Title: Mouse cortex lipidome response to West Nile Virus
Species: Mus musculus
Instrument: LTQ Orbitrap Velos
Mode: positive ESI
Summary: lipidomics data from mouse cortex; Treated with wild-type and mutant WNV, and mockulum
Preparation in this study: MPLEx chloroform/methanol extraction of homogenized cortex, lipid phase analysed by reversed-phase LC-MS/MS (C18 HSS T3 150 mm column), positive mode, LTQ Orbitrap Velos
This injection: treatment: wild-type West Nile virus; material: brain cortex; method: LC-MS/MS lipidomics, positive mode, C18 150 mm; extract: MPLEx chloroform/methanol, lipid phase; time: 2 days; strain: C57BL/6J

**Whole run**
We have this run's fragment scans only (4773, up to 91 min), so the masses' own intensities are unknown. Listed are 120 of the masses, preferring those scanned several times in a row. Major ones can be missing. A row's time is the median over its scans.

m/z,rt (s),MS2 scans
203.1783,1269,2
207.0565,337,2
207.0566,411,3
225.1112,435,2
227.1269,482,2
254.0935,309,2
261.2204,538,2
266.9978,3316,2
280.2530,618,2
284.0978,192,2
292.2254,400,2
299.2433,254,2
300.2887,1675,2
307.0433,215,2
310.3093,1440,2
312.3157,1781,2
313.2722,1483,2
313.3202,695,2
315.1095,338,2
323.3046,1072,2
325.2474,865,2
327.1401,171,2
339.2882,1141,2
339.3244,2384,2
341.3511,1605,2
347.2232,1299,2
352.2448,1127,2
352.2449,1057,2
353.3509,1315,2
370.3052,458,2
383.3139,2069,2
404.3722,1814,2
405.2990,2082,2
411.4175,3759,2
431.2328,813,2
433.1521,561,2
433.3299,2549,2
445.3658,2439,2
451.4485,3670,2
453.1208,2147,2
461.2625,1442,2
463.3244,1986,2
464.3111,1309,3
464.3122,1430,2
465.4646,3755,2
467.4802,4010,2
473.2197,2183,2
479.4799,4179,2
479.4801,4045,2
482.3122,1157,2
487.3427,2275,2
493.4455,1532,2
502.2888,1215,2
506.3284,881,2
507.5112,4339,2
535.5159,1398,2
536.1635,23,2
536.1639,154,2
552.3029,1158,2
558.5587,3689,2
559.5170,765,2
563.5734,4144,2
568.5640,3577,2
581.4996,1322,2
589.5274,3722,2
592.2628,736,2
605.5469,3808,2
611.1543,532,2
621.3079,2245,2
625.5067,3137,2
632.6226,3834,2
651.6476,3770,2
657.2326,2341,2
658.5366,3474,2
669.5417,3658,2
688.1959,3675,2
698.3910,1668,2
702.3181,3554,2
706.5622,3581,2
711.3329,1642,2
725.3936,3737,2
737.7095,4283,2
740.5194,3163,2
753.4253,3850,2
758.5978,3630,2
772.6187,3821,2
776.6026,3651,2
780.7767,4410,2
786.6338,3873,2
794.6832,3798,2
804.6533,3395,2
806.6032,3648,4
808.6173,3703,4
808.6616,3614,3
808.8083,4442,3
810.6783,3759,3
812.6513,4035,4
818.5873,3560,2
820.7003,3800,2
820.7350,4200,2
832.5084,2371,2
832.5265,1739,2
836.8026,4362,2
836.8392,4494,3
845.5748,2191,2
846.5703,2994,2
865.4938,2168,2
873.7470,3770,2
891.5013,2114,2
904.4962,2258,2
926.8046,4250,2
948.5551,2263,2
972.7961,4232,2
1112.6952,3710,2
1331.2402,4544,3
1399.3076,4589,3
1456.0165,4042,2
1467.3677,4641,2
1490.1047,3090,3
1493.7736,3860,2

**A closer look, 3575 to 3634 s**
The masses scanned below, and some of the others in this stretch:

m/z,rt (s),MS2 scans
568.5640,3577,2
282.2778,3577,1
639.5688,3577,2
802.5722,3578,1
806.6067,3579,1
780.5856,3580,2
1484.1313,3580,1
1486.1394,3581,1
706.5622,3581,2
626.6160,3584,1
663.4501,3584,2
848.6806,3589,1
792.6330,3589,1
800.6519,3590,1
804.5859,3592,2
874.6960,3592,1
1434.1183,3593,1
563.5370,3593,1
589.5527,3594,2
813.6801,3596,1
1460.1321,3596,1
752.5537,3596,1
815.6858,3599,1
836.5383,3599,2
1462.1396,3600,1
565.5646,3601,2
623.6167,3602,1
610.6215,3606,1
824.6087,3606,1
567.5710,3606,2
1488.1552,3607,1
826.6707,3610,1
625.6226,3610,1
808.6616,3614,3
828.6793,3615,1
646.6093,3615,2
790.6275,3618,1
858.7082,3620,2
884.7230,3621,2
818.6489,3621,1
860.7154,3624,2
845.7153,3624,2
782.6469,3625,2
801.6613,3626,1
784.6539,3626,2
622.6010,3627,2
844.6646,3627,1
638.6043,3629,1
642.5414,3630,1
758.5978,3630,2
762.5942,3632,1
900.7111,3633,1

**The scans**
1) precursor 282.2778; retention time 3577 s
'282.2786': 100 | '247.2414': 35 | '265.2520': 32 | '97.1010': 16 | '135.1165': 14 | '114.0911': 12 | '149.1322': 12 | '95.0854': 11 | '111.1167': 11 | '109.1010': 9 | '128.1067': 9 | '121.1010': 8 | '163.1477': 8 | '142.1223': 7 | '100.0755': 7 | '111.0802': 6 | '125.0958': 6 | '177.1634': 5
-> A weak lead: FA 18:1 amide, C18H35NO, [M+H]+. Confidence 0.51.
Assigned peaks: m/z 95.0854 C7H11+; m/z 97.1010 C7H13+; m/z 100.0755 C5H10NO+; m/z 109.1010 C8H13+; m/z 111.0802 C7H11O+; m/z 111.1167 C8H15+; m/z 114.0911 C6H12NO+; m/z 121.1010 C9H13+; m/z 125.0958 C8H13O+; m/z 128.1067 C7H14NO+; m/z 135.1165 C10H15+; m/z 142.1223 C8H16NO+; m/z 149.1322 C11H17+; m/z 247.2414 C18H31+; m/z 265.2520 C18H33O+; m/z 282.2786 precursor

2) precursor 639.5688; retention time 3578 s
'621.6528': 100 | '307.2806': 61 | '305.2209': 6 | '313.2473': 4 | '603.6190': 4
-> Tentative composition C43H75O3+. This scan alone may not settle the call. Some main peaks are unassigned, so the spectrum may be mixed.

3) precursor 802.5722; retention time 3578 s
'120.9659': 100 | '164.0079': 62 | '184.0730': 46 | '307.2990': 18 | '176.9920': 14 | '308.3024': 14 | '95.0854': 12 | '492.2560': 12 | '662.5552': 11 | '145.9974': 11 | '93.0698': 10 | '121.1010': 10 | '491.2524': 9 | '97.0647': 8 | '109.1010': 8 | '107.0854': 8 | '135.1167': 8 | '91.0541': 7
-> Tentative composition C45H82NNaO7P+. Confidence 0.88.
Assigned peaks: m/z 91.0541 C7H7+; m/z 93.0698 C7H9+; m/z 95.0854 C7H11+; m/z 97.0647 C6H9O+; m/z 107.0854 C8H11+; m/z 109.1010 C8H13+; m/z 121.1010 C9H13+; m/z 135.1167 C10H15+; m/z 145.9974 C2H6NNaO3P+; m/z 164.0079 C2H8NNaO4P+; m/z 176.9920 C3H7NaO5P+; m/z 307.2990 C21H39O+; m/z 491.2524 C25H41NaO6P+

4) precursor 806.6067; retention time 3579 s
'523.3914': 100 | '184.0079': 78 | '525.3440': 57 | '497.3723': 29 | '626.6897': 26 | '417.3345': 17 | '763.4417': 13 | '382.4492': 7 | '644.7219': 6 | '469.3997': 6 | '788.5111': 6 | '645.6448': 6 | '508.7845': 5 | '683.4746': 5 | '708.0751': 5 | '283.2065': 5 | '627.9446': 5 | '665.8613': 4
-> Tentative composition C47H85NO7P+. This scan alone may not settle the call. Confidence 0.75.
Assigned peaks: m/z 417.3345 C27H45O3+; m/z 497.3723 C29H54O4P+; m/z 523.3914 C31H56O4P+

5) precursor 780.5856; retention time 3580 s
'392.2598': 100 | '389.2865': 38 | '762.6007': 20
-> Tentative composition C45H83NO7P+. This scan alone may not settle the call.

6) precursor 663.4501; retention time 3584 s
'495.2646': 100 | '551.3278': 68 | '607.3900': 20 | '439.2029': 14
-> [M+H]+ of C42H63O4P, probably Tris(2,4-di-tert-butylphenyl)phosphate, CC(C)(C)c1ccc(OP(=O)(Oc2ccc(C(C)(C)C)cc2C(C)(C)C)Oc2ccc(C(C)(C)C)cc2C(C)(C)C)c(C(C)(C)C)c1. Confidence 0.80. Likely class: Organic phosphoric acids and derivatives.
Assigned peaks: m/z 439.2029 C26H32O4P+; m/z 495.2646 C30H40O4P+; m/z 551.3278 C34H48O4P+; m/z 607.3900 C38H56O4P+
Candidates for C42H63O4P [M+H]+, with the chance of each: Tris(2,4-di-tert-butylphenyl)phosphate, CC(C)(C)c1ccc(OP(=O)(Oc2ccc(C(C)(C)C)cc2C(C)(C)C)Oc2ccc(C(C)(C)C)cc2C(C)(C)C)c(C(C)(C)C)c1: 80%; tris(3,5-ditert-butylphenyl) phosphate, CC(C)(C)c1cc(OP(=O)(Oc2cc(C(C)(C)C)cc(C(C)(C)C)c2)Oc2cc(C(C)(C)C)cc(C(C)(C)C)c2)cc(C(C)(C)C)c1: 4%; something else: 16%

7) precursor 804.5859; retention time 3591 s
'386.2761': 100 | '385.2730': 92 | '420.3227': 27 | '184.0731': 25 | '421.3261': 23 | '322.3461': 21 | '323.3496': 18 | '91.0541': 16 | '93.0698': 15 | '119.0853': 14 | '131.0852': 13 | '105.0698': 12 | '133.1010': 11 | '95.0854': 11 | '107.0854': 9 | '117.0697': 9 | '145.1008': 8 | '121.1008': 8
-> The ion is C47H83NO7P+. Confidence 1.00. Likely class: Glycerophospholipids.
Assigned peaks: m/z 91.0541 C7H7+; m/z 93.0698 C7H9+; m/z 95.0854 C7H11+; m/z 105.0698 C8H9+; m/z 107.0854 C8H11+; m/z 117.0697 C9H9+; m/z 119.0853 C9H11+; m/z 121.1008 C9H13+; m/z 131.0852 C10H11+; m/z 133.1010 C10H13+; m/z 145.1008 C11H13+; m/z 184.0731 C5H15NO4P+; m/z 322.3461 C22H44N+; m/z 385.2730 C25H37O3+; m/z 420.3227 C22H47NO4P+

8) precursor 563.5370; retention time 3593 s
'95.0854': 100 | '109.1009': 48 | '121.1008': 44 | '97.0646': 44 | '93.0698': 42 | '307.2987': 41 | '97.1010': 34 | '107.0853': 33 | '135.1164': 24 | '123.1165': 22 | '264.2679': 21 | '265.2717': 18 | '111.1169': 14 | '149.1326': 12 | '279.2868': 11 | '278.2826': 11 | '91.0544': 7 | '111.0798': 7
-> Formula candidates: C37H71O3+, score 0.77. If C37H71O3+: fragment formulas: 307.2987 C21H39O+, 149.1326 C11H17+, 135.1164 C10H15+, 123.1165 C9H15+, 121.1008 C9H13+, 111.1169 C8H15+, 111.0798 C7H11O+, 109.1009 C8H13+, 107.0853 C8H11+, 97.1010 C7H13+, 97.0646 C6H9O+, 95.0854 C7H11+, 93.0698 C7H9+, 91.0544 C7H7+.

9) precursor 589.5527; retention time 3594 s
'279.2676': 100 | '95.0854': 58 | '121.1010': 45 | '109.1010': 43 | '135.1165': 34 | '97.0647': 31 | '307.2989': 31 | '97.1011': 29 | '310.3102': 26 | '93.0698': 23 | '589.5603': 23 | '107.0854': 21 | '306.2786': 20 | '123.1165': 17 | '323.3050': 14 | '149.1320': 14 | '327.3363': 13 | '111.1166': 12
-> The ion is C39H73O3+. Confidence 0.99.
Assigned peaks: m/z 93.0698 C7H9+; m/z 95.0854 C7H11+; m/z 97.0647 C6H9O+; m/z 97.1011 C7H13+; m/z 107.0854 C8H11+; m/z 109.1010 C8H13+; m/z 111.1166 C8H15+; m/z 121.1010 C9H13+; m/z 123.1165 C9H15+; m/z 135.1165 C10H15+; m/z 149.1320 C11H17+; m/z 279.2676 C19H35O+; m/z 307.2989 C21H39O+; m/z 589.5603 precursor

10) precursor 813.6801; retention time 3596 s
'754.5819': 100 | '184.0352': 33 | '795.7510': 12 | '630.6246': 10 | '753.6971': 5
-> Tentative composition C47H94N2O6P+. This scan alone may not settle the call. Some main peaks are unassigned, so the spectrum may be mixed.

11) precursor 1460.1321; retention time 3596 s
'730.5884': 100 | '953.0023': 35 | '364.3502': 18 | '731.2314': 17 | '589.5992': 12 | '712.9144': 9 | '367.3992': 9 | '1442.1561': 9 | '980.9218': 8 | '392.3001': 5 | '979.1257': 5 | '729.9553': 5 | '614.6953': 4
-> Tentative composition C82H161N2O14P2+. This ion alone may not settle the call. Some main peaks are unassigned, so the spectrum may be mixed.

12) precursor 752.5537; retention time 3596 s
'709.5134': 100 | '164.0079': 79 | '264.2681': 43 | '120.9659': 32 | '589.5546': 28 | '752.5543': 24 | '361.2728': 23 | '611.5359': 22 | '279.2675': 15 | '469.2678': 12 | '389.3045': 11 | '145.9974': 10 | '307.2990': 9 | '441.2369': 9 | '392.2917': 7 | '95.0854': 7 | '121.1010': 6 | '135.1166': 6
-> A weak lead: PE 38:3, C43H80NO8P, [M+H-H2O]+. This scan alone may not settle the call. Confidence 0.57.
Assigned peaks: m/z 95.0854 C7H11+; m/z 121.1010 C9H13+; m/z 135.1166 C10H15+; m/z 264.2681 C18H34N+; m/z 279.2675 C19H35O+; m/z 307.2990 C21H39O+; m/z 361.2728 C23H37O3+; m/z 389.3045 C25H41O3+; m/z 392.2917 C20H43NO4P+; m/z 589.5546 C39H73O3+; m/z 611.5359 C41H71O3+; m/z 709.5134 C41H74O7P+; m/z 752.5543 precursor

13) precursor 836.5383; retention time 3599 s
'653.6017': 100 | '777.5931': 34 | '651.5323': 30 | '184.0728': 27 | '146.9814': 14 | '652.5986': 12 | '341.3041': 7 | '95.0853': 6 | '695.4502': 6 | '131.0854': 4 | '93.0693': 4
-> The ion is C46H79NO10P+.

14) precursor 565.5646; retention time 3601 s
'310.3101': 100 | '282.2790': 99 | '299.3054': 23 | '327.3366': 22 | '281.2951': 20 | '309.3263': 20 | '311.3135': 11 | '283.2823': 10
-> [M+H]+ of C36H72N2O2; probably N-[2-(hexadecanoylamino)ethyl]octadecanamide, CCCCCCCCCCCCCCCCCC(=O)NCCNC(=O)CCCCCCCCCCCCCCC or a near isomer. Confidence 0.73. Likely class: Fatty Acyls.
Assigned peaks: m/z 281.2951 C18H37N2+; m/z 282.2790 C18H36NO+; m/z 299.3054 C18H39N2O+; m/z 309.3263 C20H41N2+; m/z 310.3101 C20H40NO+; m/z 327.3366 C20H43N2O+

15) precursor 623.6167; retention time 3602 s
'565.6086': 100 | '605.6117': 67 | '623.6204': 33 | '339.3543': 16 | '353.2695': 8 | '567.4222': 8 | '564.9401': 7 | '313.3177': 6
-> Likely inorganic or metal-containing ion. This scan alone may not settle the call. Confidence 0.78.

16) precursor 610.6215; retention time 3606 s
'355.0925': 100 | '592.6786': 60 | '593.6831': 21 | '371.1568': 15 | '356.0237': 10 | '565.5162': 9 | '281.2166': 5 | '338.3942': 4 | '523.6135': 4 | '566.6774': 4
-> Likely siloxane background ion. This scan alone may not settle the call. Confidence 0.93.

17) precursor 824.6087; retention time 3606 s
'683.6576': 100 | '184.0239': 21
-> C47H87NO8P+; most likely C47H86NO8P as [M+H]+. No structure assigned. This scan alone may not settle the call. Confidence 0.70.
Assigned peaks: m/z 184.0239 C7H6NO5+; m/z 683.6576 C46H85NO2+•

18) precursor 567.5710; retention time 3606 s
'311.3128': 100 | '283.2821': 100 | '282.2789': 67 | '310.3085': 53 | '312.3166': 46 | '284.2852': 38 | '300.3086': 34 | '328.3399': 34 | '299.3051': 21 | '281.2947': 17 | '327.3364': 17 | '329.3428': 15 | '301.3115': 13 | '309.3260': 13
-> The ion is C36H73N2O2+. What was isolated is the M+2 isotope of that ion.

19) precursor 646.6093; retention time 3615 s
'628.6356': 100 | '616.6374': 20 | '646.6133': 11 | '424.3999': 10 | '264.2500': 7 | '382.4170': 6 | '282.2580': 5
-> The ion is C42H80NO3+. This scan alone may not settle the call. Some main peaks are unassigned, so the spectrum may be mixed.

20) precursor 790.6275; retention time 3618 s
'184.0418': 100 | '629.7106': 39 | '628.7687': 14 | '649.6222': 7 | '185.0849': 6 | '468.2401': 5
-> Tentative composition C44H89NO8P+. Some main peaks are unassigned, so the spectrum may be mixed.

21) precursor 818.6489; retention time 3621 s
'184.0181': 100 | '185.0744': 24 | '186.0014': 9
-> Tentative composition C46H91NO8P+. What was isolated is the M+2 isotope of that ion.

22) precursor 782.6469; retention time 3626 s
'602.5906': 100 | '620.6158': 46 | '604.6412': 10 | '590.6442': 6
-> Tentative composition C46H88NO8+.

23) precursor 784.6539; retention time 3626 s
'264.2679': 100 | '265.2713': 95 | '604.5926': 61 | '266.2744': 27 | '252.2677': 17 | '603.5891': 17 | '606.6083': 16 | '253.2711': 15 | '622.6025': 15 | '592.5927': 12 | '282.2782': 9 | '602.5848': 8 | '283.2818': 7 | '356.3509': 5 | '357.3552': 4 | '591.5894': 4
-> Likely the lipid HexCer 40:2;O2 (C46H87NO8, [M+H]+). What was isolated is the M+2 isotope of that ion. Confidence 0.74.

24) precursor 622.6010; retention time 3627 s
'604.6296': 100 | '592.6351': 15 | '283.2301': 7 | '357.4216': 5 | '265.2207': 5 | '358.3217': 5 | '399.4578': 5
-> Likely inorganic or metal-containing ion. This scan alone may not settle the call. Confidence 0.78.

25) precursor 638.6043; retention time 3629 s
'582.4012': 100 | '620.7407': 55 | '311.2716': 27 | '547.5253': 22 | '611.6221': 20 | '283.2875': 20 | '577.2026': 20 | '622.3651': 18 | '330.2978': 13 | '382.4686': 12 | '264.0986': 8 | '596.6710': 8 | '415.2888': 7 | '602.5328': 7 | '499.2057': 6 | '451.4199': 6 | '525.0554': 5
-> Tentative composition C40H80NO4+. Some main peaks are unassigned, so the spectrum may be mixed.

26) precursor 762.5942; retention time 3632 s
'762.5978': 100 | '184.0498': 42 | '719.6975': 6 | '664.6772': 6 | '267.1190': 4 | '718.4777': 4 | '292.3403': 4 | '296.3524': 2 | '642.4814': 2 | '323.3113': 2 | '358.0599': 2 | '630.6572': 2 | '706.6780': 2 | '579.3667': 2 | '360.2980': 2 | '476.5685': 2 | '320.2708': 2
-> Tentative composition C42H85NO8P+. This scan alone may not settle the call. Confidence 0.70.

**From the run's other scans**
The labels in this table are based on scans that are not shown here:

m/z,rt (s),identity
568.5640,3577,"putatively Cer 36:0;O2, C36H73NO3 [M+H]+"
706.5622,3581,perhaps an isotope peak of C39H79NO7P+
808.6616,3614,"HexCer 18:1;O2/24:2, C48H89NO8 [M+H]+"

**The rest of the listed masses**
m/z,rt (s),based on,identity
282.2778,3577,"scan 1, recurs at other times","tentatively FA 18:1 amide, C18H35NO [M+H]+, usually a lab contaminant (perhaps background, or a peak's tail)"
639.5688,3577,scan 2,tentatively C43H75O3+ (the spectrum may be mixed)
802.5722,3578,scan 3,tentatively C45H82NNaO7P+
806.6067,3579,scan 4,tentatively C47H85NO7P+
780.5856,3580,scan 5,tentatively C45H83NO7P+
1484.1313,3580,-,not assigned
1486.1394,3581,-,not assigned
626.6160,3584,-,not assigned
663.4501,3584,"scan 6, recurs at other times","likely Tris(2,4-di-tert-butylphenyl)phosphate, C42H63O4P [M+H]+, usually a lab contaminant (perhaps background, or a peak's tail)"
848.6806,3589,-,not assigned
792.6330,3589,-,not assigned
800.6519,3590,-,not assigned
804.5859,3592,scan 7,C47H83NO7P+
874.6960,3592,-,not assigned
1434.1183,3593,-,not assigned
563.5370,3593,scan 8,not assigned
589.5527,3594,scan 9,C39H73O3+
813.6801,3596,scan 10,tentatively C47H94N2O6P+ (the spectrum may be mixed)
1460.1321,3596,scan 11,tentatively C82H161N2O14P2+ (the spectrum may be mixed)
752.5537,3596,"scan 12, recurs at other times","tentatively PE 38:3, C43H80NO8P [M+H-H2O]+ (perhaps background, or a peak's tail)"
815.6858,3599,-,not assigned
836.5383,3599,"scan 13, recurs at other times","probably C46H79NO10P+ (perhaps background, or a peak's tail)"
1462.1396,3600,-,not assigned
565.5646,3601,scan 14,"likely N-[2-(hexadecanoylamino)ethyl]octadecanamide or an isomer, C36H72N2O2 [M+H]+, usually a lab contaminant"
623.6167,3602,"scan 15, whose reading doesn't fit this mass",not assigned
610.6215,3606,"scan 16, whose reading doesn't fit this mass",not assigned
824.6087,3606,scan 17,probably C47H86NO8P [M+H]+
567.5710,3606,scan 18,perhaps an isotope peak of C36H73N2O2+
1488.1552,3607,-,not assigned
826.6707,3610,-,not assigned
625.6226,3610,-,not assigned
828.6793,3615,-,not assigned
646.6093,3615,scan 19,probably C42H80NO3+ (the spectrum may be mixed)
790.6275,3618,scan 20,tentatively C44H89NO8P+ (the spectrum may be mixed)
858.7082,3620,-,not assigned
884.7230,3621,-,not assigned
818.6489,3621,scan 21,perhaps an isotope peak of C46H91NO8P+
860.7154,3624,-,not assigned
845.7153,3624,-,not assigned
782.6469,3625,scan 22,tentatively C46H88NO8+
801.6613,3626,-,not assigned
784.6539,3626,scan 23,perhaps an isotope peak of C46H88NO8+
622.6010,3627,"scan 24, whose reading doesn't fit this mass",not assigned
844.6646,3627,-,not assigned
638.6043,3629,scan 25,tentatively C40H80NO4+ (the spectrum may be mixed)
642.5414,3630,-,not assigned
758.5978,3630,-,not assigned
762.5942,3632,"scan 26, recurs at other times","tentatively C42H85NO8P+ (perhaps background, or a peak's tail)"
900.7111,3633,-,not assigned